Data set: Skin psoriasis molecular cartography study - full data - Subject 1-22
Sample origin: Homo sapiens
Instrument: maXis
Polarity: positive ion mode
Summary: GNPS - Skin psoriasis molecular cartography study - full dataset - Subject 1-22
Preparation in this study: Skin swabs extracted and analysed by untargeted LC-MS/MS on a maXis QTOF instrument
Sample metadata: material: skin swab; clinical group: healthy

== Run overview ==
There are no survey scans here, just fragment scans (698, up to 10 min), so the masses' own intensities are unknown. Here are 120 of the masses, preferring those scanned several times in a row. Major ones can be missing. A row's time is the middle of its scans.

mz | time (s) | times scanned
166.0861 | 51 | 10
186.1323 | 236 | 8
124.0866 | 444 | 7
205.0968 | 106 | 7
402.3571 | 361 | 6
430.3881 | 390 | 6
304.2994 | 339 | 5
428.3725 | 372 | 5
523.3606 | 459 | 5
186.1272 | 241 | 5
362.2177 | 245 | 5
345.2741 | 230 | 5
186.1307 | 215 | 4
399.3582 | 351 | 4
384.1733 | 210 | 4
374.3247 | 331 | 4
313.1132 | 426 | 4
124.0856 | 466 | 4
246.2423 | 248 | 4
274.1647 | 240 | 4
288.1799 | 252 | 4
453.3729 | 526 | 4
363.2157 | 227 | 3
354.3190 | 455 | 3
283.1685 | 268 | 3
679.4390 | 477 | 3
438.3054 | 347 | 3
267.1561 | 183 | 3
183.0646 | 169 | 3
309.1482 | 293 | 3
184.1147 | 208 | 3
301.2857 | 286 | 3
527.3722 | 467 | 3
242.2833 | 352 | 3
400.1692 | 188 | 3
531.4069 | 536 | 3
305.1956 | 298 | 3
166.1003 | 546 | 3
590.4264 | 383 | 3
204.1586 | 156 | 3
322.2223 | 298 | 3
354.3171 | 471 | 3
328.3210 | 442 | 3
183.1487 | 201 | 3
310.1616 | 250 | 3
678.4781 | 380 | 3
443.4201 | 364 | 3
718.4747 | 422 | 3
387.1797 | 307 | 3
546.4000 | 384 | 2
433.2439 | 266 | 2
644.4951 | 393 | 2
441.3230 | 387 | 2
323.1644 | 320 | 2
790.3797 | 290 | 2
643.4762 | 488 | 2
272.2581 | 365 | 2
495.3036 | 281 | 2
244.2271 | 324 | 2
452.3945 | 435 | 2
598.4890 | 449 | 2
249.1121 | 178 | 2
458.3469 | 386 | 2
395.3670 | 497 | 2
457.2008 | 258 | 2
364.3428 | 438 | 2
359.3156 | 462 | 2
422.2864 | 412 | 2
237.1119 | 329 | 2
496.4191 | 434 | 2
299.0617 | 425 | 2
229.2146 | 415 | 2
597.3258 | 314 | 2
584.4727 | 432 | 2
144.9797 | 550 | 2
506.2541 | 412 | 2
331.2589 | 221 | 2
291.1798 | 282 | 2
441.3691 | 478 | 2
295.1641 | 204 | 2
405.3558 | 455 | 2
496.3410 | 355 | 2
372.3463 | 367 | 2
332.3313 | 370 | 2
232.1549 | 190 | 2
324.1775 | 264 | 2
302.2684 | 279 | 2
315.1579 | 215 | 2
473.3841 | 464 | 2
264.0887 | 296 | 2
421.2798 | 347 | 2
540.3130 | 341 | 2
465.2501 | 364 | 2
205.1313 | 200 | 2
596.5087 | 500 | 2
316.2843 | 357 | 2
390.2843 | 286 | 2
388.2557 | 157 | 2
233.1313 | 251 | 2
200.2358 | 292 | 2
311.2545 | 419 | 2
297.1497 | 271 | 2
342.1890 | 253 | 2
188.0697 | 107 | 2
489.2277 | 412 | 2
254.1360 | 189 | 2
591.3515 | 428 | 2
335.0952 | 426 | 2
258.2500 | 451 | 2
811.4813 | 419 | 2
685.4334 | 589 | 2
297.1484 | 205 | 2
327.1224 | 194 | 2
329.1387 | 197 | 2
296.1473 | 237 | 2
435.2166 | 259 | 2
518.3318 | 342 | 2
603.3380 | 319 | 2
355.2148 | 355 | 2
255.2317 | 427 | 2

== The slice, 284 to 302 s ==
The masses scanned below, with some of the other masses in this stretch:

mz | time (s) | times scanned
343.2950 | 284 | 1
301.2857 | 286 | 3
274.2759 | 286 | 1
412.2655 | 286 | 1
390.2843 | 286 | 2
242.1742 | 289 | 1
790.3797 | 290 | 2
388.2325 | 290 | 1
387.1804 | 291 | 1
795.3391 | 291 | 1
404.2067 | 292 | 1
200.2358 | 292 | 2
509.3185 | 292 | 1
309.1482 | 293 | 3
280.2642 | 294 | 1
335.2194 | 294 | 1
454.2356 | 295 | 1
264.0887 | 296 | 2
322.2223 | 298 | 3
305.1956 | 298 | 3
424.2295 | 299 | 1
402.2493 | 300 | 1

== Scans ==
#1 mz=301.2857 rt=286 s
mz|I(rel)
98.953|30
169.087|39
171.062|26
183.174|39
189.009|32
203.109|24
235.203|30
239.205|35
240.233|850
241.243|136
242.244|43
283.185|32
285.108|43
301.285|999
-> Tentative composition C17H37N2O2+. Estimated probability 0.53.
Peak assignments: 301.285: C17H37N2O2+ precursor; 240.233: C15H30NO+; 183.174: C12H23O+

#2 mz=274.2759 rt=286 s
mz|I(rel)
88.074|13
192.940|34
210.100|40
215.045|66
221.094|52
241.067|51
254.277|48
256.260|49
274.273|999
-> Tentative composition C16H36NO2+. This scan alone may not settle the call.

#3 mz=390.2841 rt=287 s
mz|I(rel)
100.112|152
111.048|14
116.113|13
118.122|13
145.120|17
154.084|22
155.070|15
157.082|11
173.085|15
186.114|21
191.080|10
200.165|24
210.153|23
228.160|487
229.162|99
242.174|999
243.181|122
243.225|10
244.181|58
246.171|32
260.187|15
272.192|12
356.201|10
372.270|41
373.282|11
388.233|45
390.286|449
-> Level 4: C20H39NO6 | [M+H]+.
Peak assignments: 390.286: C20H40NO6+ precursor; 242.174: C13H24NO3+; 228.160: C12H22NO3+; 100.112: C6H14N+

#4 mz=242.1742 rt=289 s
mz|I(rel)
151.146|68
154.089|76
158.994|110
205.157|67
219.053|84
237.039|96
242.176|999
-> Tentative composition C13H24NO3+. This scan alone may not settle the call.

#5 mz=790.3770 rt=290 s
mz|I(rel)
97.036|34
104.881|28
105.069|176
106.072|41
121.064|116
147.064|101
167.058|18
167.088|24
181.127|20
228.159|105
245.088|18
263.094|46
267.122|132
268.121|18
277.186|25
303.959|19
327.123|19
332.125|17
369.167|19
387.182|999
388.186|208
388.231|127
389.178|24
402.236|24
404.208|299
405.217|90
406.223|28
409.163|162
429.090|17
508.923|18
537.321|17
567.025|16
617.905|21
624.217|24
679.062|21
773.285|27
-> Tentative composition C44H56NO12+. This ion alone may not settle the call. Estimated probability 0.70.
Peak assignments: 409.163: C24H25O6+; 404.208: C22H30NO6+; 388.231: C19H34NO7+; 387.182: C22H27O6+; 267.122: C14H19O5+; 228.159: C12H22NO3+; 121.064: C8H9O+; 105.069: C8H9+

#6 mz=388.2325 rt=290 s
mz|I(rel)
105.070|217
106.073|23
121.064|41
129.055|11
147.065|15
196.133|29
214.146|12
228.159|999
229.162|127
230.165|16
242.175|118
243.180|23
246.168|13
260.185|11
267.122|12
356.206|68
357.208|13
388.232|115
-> Mass differences fit C6H10O4 to 242.175. Small ions: 105.070 C8H9+.

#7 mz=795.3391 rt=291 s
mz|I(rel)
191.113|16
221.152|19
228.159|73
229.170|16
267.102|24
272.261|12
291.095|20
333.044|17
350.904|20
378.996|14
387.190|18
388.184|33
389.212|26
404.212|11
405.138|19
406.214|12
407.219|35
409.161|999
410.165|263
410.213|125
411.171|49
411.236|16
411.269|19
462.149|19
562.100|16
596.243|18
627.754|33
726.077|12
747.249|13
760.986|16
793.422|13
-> Tentative composition C44H52NaO12+. This ion alone may not settle the call. Estimated probability 0.71.

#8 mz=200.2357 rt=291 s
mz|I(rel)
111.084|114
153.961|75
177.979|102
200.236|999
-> Tentative composition C13H30N+. This scan alone may not settle the call.

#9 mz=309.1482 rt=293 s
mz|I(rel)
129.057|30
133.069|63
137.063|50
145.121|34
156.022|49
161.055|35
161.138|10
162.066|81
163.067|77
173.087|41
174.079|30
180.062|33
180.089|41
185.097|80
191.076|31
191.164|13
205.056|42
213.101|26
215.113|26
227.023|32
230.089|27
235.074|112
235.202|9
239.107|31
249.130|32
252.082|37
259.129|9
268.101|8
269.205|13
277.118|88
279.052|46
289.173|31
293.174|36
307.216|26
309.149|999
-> Tentative composition C20H21O3+.

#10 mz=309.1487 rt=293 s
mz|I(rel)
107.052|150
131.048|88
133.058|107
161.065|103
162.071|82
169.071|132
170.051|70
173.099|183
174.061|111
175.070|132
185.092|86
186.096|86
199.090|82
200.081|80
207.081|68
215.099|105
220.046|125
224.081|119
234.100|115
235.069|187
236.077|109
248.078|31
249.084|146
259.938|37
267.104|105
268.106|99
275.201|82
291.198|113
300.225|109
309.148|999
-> Tentative composition C20H21O3+. Much of the strong signal is not assigned to this ion.

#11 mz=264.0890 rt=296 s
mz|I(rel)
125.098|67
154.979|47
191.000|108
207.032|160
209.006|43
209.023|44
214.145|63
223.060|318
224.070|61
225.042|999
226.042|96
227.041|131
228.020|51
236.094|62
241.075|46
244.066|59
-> Reads as siloxane background ion. Estimated probability 0.95.

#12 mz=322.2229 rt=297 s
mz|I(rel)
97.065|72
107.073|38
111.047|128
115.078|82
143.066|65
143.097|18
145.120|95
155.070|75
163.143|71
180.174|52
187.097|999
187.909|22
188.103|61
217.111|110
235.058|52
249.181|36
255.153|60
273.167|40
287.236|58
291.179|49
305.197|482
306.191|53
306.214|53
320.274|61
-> Tentative composition C15H32NO6+. This ion alone may not settle the call. Much of the strong signal is not assigned to this ion.

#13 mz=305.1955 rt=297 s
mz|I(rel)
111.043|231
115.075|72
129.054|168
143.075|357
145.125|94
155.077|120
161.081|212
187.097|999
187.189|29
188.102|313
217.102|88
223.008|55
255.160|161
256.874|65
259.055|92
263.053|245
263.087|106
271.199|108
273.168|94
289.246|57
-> C15H29O6+; most likely C15H28O6 as [M+H]+. No structure assigned. Estimated probability 0.93. Likely class: Fatty Acyls. This scan alone may not settle the call.
Peak assignments: 273.168: C14H25O5+; 255.160: C14H23O4+; 187.097: C9H15O4+; 161.081: C7H13O4+; 129.054: C6H9O3+; 115.075: C6H11O2+; 111.043: C6H7O2+

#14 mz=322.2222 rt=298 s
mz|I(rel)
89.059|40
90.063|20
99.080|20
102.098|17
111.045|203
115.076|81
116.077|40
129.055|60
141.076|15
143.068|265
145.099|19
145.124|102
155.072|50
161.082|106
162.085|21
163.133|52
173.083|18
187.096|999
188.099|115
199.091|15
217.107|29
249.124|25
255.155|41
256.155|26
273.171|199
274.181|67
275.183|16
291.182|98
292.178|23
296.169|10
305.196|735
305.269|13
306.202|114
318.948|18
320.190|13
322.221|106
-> Comes out with scan 13, and the two masses fit one molecule, C15H28O6, as [M+H]+ there and [M+NH4]+ here. The ion is then C15H32NO6+.

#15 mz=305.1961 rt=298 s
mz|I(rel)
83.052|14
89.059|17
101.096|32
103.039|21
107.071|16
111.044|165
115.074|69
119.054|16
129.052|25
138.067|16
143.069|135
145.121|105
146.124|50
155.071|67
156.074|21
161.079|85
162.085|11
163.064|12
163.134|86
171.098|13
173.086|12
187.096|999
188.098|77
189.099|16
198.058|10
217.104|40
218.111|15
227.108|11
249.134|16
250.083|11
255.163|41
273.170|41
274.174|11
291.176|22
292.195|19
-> C15H29O6+; most likely C15H28O6 as [M+H]+. No structure assigned. Estimated probability 0.95. Likely class: Fatty Acyls.
Peak assignments: 273.170: C14H25O5+; 187.096: C9H15O4+; 163.134: C8H19O3+; 155.071: C8H11O3+; 145.121: C8H17O2+; 143.069: C7H11O3+; 115.074: C6H11O2+; 111.044: C6H7O2+

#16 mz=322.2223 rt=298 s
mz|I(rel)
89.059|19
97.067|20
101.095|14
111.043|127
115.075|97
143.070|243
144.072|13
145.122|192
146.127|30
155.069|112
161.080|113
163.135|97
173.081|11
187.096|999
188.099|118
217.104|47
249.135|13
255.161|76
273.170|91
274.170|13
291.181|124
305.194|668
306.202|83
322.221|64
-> Comes out with scan 13, and the two masses fit one molecule, C15H28O6, as [M+H]+ there and [M+NH4]+ here. The ion is then C15H32NO6+.
Peak assignments: 322.221: C15H32NO6+ precursor; 305.194: C15H29O6+; 291.181: C14H27O6+; 273.170: C14H25O5+; 161.080: C7H13O4+; 155.069: C8H11O3+; 145.122: C8H17O2+; 143.070: C7H11O3+; 115.075: C6H11O2+; 111.043: C6H7O2+

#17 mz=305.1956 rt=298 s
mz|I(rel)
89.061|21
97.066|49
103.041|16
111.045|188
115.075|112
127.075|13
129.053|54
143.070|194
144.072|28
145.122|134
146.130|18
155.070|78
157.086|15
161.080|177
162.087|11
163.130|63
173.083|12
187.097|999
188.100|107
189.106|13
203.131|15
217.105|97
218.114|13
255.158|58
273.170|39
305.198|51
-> C15H29O6+; most likely C15H28O6 as [M+H]+. No structure assigned. Estimated probability 0.96. Likely class: Fatty Acyls.
Peak assignments: 305.198: C15H29O6+ precursor; 255.158: C14H23O4+; 217.105: C10H17O5+; 187.097: C9H15O4+; 161.080: C7H13O4+; 155.070: C8H11O3+; 145.122: C8H17O2+; 143.070: C7H11O3+; 129.053: C6H9O3+; 115.075: C6H11O2+; 111.045: C6H7O2+; 97.066: C6H9O+

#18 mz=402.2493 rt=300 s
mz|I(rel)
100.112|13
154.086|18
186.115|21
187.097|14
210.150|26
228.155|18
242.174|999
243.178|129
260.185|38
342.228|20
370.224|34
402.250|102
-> Tentative composition C20H36NO7+. Estimated probability 0.57.
Peak assignments: 402.250: C20H36NO7+ precursor; 242.174: C13H24NO3+

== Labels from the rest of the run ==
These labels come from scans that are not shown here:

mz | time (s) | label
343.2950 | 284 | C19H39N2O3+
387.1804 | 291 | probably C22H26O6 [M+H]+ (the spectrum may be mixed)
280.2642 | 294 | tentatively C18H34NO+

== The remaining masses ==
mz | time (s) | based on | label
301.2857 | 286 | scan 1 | tentatively C17H37N2O2+
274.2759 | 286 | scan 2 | tentatively C16H36NO2+
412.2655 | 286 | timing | probably [M+Na]+ of the molecule that gives 390.2843 (C20H39NO6)
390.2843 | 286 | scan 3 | probably C20H39NO6 [M+H]+
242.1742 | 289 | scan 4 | tentatively C13H24NO3+
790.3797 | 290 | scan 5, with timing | probably [2M+NH4]+ of the molecule that gives 387.1804 (C22H26O6)
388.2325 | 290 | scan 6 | unknown
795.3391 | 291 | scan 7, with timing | probably [2M+Na]+ of the molecule that gives 387.1804 (C22H26O6)
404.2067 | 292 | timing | probably [M+NH4]+ of the molecule that gives 387.1804 (C22H26O6)
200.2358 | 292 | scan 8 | tentatively C13H30N+
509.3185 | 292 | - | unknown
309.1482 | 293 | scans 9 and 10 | tentatively C20H21O3+
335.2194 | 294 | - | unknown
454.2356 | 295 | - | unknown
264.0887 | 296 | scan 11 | probably a siloxane background ion
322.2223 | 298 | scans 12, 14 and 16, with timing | probably [M+NH4]+ of the molecule that gives 305.1956 (C15H28O6)
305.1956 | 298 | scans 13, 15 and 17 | probably C15H28O6 [M+H]+
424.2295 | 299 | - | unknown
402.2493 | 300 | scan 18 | tentatively C20H36NO7+

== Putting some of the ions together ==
- At 286 s, 2 masses probably come from one molecule, C20H39NO6: 390.2843 [M+H]+ and 412.2655 [M+Na]+.
- At 291 s, 4 masses probably come from one molecule, C22H26O6: 387.1804 [M+H]+, 404.2067 [M+NH4]+, 795.3391 [2M+Na]+ and 790.3797 [2M+NH4]+.
- At 298 s, 2 masses probably come from one molecule, C15H28O6: 305.1956 [M+H]+ and 322.2223 [M+NH4]+.